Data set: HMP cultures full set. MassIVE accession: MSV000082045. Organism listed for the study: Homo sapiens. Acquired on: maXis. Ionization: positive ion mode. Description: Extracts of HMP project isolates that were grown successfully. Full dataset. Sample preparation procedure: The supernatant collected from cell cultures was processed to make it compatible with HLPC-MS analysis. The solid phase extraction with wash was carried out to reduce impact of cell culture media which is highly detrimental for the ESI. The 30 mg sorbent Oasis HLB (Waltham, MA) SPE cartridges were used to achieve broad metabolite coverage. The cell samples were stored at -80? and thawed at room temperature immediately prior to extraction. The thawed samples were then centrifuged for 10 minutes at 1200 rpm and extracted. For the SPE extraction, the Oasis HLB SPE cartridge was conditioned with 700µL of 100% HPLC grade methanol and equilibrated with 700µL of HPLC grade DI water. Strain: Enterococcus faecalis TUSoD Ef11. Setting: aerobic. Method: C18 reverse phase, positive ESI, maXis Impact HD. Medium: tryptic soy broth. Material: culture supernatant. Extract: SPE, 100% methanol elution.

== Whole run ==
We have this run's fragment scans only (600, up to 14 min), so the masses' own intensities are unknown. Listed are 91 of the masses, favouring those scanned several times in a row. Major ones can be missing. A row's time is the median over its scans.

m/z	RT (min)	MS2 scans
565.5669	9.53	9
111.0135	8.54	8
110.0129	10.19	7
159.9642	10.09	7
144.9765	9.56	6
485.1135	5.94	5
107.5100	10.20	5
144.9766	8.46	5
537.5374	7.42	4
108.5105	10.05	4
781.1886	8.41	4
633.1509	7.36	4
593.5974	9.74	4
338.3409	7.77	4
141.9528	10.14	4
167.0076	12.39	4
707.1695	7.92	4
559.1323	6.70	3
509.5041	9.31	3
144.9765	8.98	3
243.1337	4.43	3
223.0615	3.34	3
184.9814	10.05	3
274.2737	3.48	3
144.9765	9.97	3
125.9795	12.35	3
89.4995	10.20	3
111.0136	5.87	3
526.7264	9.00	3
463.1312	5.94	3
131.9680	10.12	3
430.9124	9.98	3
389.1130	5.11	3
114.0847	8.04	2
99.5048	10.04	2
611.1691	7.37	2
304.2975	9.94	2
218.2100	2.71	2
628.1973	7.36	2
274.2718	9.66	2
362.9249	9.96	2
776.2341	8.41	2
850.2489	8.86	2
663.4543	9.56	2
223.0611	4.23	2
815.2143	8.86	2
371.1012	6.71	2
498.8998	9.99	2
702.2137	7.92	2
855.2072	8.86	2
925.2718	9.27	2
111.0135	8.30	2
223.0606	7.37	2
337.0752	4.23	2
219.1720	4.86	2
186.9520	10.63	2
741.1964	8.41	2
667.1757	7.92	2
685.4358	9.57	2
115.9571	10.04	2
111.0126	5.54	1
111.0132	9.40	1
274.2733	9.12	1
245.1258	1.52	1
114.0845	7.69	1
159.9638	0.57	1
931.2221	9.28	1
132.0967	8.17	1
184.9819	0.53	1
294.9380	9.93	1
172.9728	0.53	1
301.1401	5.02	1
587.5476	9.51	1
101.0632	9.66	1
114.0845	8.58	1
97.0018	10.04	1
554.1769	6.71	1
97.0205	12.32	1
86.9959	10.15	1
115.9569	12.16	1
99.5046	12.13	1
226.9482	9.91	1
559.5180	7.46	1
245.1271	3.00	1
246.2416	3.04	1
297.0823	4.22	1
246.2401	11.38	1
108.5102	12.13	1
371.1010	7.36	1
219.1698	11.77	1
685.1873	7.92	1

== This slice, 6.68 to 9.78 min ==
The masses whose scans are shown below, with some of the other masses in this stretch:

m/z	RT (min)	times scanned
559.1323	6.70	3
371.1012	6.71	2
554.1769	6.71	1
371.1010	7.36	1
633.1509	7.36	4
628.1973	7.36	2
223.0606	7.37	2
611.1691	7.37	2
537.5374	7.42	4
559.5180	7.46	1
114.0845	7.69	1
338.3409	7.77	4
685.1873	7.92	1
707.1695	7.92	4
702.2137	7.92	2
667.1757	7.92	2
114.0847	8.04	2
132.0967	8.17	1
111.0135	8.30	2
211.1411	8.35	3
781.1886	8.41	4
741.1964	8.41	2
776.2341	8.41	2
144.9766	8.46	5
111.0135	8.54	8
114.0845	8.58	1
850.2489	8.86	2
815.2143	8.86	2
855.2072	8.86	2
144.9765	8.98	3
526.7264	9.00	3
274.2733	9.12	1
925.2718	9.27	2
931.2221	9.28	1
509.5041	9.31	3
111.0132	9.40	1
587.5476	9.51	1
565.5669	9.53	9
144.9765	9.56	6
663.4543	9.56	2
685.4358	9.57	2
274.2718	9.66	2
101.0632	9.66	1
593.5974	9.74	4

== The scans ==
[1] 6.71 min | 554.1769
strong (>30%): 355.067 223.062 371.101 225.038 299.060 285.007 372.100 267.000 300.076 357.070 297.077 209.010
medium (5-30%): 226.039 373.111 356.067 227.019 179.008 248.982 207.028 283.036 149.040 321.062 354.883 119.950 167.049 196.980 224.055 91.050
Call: Reads as siloxane background ion.

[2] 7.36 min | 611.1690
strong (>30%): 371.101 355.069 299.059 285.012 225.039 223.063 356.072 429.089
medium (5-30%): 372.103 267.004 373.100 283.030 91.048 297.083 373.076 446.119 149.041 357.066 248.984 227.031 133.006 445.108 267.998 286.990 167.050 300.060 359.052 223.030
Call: Reads as siloxane background ion.

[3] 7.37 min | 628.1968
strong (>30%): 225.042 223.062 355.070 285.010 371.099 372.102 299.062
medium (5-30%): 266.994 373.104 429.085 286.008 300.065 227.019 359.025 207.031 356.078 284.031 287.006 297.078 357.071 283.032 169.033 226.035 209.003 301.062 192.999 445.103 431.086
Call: Reads as siloxane background ion.

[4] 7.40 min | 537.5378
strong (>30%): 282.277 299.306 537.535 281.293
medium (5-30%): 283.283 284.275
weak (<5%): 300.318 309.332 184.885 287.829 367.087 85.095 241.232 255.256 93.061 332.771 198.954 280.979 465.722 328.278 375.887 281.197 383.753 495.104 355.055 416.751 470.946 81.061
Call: Tentative formulas, best first: C34H69N2O2+ 0.25. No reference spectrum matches.

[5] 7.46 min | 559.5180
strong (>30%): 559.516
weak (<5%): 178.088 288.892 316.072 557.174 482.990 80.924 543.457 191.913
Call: Ion formula C34H68N2NaO2+; adduct and structure open. Another ion of the same compound would help confirm this.

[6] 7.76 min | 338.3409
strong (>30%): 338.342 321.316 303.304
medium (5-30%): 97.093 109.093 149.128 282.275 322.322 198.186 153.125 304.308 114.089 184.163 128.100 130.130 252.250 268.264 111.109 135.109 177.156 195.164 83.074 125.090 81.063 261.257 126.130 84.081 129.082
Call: Ion formula probably C22H44NO+.

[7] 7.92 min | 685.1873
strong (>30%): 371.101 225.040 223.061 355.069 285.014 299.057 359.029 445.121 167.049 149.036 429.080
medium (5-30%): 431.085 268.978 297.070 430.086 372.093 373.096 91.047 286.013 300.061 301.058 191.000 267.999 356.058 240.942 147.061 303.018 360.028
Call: Reads as siloxane background ion.

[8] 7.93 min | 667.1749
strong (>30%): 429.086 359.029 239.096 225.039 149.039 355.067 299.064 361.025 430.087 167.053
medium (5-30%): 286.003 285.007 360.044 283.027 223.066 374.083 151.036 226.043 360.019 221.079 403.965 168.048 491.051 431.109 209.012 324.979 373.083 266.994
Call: Reads as siloxane background ion. A better scan would help confirm this.

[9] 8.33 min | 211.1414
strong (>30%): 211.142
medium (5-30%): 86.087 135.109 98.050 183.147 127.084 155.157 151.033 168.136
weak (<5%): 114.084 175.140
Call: Precursor loses CO to 183.147, HNCO to 168.136. Formula: undetermined. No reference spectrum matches.

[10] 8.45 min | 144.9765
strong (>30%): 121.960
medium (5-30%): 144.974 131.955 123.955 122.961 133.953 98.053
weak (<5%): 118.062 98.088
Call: Reads as inorganic or metal-containing ion.

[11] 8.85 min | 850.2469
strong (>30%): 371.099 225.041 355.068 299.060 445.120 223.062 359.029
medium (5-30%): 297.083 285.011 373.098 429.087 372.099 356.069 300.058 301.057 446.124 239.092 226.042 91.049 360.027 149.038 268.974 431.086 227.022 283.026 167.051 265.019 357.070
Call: Reads as siloxane background ion.

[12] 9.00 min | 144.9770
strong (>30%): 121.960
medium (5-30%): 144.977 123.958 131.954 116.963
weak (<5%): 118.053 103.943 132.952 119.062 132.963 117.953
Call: Reads as inorganic or metal-containing ion.

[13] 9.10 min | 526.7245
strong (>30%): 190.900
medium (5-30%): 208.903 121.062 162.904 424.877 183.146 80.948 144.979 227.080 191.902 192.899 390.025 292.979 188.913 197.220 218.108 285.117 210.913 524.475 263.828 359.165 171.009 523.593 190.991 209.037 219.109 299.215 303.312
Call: Reads as inorganic or metal-containing ion. A better scan would help confirm this.

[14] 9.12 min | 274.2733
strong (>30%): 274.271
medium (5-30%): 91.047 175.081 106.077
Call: Ion formula C16H36NO2+; adduct and structure open. A better scan would help confirm this.

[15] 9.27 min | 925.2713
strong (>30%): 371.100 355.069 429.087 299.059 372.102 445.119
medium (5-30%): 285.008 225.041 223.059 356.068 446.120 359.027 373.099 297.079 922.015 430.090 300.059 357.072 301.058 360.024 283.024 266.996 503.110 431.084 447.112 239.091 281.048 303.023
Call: Reads as siloxane background ion.

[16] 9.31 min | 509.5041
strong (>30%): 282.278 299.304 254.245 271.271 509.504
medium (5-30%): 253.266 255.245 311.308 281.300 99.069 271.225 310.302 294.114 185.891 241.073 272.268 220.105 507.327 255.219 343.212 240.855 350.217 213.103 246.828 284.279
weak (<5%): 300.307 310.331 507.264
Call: Ion formula C32H65N2O2+; adduct and structure open. A better scan would help confirm this.

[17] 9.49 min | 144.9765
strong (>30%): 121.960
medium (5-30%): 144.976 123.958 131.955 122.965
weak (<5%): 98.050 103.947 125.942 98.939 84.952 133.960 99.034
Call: Reads as inorganic or metal-containing ion.

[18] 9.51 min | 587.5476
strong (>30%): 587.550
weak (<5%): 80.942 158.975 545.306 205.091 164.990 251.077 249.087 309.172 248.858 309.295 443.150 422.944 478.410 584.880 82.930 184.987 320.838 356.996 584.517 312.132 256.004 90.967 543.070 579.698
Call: Ion formula C36H72N2NaO2+; adduct and structure open. Another ion of the same compound would help confirm this.

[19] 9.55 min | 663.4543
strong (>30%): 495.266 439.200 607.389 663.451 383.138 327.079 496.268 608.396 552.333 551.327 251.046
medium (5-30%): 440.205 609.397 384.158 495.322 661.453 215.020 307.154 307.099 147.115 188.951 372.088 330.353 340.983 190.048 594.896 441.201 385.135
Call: Formula C42H63O4P, ion [M+H]+. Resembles Tris(2,4-di-tert-butylphenyl)phosphate (CC(C)(C)c1ccc(OP(=O)(Oc2ccc(C(C)(C)C)cc2C(C)(C)C)Oc2ccc(C(C)(C)C)cc2C(C)(C)C)c(C(C)(C)C)c1) but not peak for peak; possibly an isomer. Class: Organic phosphoric acids and derivatives.
Assigned peaks:
- 383.138 C22H24O4P+
- 439.200 C26H32O4P+
- 495.266 C30H40O4P+
- 551.327 C34H48O4P+
- 552.333 C34H49O4P+•
- 607.389 C38H56O4P+ (C4H8 lost)
- 608.396 C38H57O4P+•
- 663.451 C42H64O4P+ precursor

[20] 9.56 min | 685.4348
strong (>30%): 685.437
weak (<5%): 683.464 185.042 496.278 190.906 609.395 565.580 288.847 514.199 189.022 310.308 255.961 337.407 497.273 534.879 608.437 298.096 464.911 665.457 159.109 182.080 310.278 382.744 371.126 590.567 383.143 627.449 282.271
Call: Appears at about the same time as scan 19, and together they fit one molecule, C42H63O4P, as [M+H]+ there and [M+Na]+ here. The ion is then C42H63NaO4P+.

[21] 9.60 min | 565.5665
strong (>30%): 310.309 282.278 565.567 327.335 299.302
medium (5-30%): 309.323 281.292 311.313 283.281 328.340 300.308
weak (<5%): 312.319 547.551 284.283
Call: [M+H]+ of C36H72N2O2; probably N-[2-(hexadecanoylamino)ethyl]octadecanamide, CCCCCCCCCCCCCCCCCC(=O)NCCNC(=O)CCCCCCCCCCCCCCC or a near isomer. Likely class: Fatty Acyls.
Assigned peaks:
- 281.292 C18H37N2+
- 282.278 C18H36NO+
- 309.323 C20H41N2+
- 310.309 C20H40NO+
- 327.335 C20H43N2O+
- 565.567 C36H73N2O2+ precursor

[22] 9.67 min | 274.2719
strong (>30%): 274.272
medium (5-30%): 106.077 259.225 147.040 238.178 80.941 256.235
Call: Ion formula probably C16H36NO2+. A better scan would help confirm this.

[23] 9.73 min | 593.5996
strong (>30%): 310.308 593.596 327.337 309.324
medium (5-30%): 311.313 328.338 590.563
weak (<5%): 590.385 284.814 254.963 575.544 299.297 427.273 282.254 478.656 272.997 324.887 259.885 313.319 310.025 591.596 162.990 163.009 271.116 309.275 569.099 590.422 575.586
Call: Tentative formulas, best first: C38H77N2O2+ 0.91. If right, neutral C38H76N2O2, [M+H]+. If C38H77N2O2+: assigned ions: 327.337 C20H43N2O+, 310.308 C20H40NO+, 309.324 C20H41N2+. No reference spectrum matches.

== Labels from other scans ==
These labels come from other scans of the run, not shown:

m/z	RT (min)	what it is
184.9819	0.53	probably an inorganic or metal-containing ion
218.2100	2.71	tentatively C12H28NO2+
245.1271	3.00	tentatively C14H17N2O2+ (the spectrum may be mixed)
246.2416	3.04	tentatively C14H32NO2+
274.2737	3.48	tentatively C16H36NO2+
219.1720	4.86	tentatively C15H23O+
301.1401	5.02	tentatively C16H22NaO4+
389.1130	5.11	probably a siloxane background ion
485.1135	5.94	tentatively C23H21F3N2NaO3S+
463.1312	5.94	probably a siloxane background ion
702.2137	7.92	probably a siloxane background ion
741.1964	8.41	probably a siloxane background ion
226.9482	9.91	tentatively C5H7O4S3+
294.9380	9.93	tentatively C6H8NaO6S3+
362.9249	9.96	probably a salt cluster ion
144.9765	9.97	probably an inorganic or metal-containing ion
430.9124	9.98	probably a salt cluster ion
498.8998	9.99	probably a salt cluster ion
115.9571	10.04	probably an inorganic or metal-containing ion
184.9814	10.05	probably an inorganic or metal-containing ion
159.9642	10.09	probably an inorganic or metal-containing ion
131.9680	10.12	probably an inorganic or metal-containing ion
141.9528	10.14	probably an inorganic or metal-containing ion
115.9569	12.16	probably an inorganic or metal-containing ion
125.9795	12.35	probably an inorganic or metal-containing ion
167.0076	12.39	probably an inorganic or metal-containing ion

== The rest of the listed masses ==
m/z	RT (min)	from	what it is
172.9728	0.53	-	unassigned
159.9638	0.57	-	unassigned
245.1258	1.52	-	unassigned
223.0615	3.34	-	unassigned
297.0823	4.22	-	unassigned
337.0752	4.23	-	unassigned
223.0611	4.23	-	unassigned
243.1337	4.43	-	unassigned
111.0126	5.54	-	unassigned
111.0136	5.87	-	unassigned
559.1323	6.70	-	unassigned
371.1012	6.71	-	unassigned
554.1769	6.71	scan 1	probably a siloxane background ion
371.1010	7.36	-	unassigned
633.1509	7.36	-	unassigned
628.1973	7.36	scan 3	probably a siloxane background ion
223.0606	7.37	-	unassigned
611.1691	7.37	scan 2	probably a siloxane background ion
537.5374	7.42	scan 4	unassigned
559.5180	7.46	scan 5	probably C34H68N2NaO2+
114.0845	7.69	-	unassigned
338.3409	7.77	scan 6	tentatively C22H44NO+
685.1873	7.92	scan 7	probably a siloxane background ion
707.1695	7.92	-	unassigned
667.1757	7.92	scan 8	probably a siloxane background ion
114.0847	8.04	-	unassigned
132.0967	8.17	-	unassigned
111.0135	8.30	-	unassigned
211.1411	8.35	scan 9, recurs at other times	unassigned (perhaps background, or a peak's tail)
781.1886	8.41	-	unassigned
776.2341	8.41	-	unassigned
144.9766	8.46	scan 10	probably an inorganic or metal-containing ion
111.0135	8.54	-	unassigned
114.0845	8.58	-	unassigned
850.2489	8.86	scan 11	probably a siloxane background ion
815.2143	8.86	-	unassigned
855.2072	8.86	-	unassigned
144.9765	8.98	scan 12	probably an inorganic or metal-containing ion
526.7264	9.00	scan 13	probably an inorganic or metal-containing ion
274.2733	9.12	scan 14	probably C16H36NO2+
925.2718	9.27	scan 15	probably a siloxane background ion
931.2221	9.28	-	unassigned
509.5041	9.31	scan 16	probably C32H65N2O2+
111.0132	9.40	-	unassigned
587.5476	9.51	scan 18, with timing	probably [M+Na]+ of the molecule that gives 565.5669 (likely N-[2-(hexadecanoylamino)ethyl]octadecanamide or an isomer), usually a lab contaminant
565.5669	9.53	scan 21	likely N-[2-(hexadecanoylamino)ethyl]octadecanamide or an isomer, C36H72N2O2 [M+H]+, usually a lab contaminant
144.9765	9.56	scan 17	probably an inorganic or metal-containing ion
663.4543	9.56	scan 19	tentatively Tris(2,4-di-tert-butylphenyl)phosphate or an isomer, C42H63O4P [M+H]+, usually a lab contaminant
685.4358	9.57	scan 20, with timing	probably [M+Na]+ of the molecule that gives 663.4543 (tentatively Tris(2,4-di-tert-butylphenyl)phosphate or an isomer), usually a lab contaminant
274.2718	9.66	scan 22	tentatively C16H36NO2+
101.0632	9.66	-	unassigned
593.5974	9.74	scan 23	unassigned
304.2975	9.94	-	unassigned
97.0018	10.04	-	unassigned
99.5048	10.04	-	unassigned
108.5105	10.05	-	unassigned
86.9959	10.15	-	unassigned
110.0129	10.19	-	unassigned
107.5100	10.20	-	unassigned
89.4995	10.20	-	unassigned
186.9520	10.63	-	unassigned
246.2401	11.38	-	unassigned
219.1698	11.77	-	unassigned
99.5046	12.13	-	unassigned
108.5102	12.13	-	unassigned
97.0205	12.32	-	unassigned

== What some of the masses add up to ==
- At 9.53 min, 2 masses probably come from one molecule, likely N-[2-(hexadecanoylamino)ethyl]octadecanamide or an isomer (C36H72N2O2), usually a lab contaminant: 565.5669 [M+H]+ and 587.5476 [M+Na]+.
- At 9.56 min, 2 masses probably come from one molecule, tentatively Tris(2,4-di-tert-butylphenyl)phosphate or an isomer (C42H63O4P), usually a lab contaminant: 663.4543 [M+H]+ and 685.4358 [M+Na]+.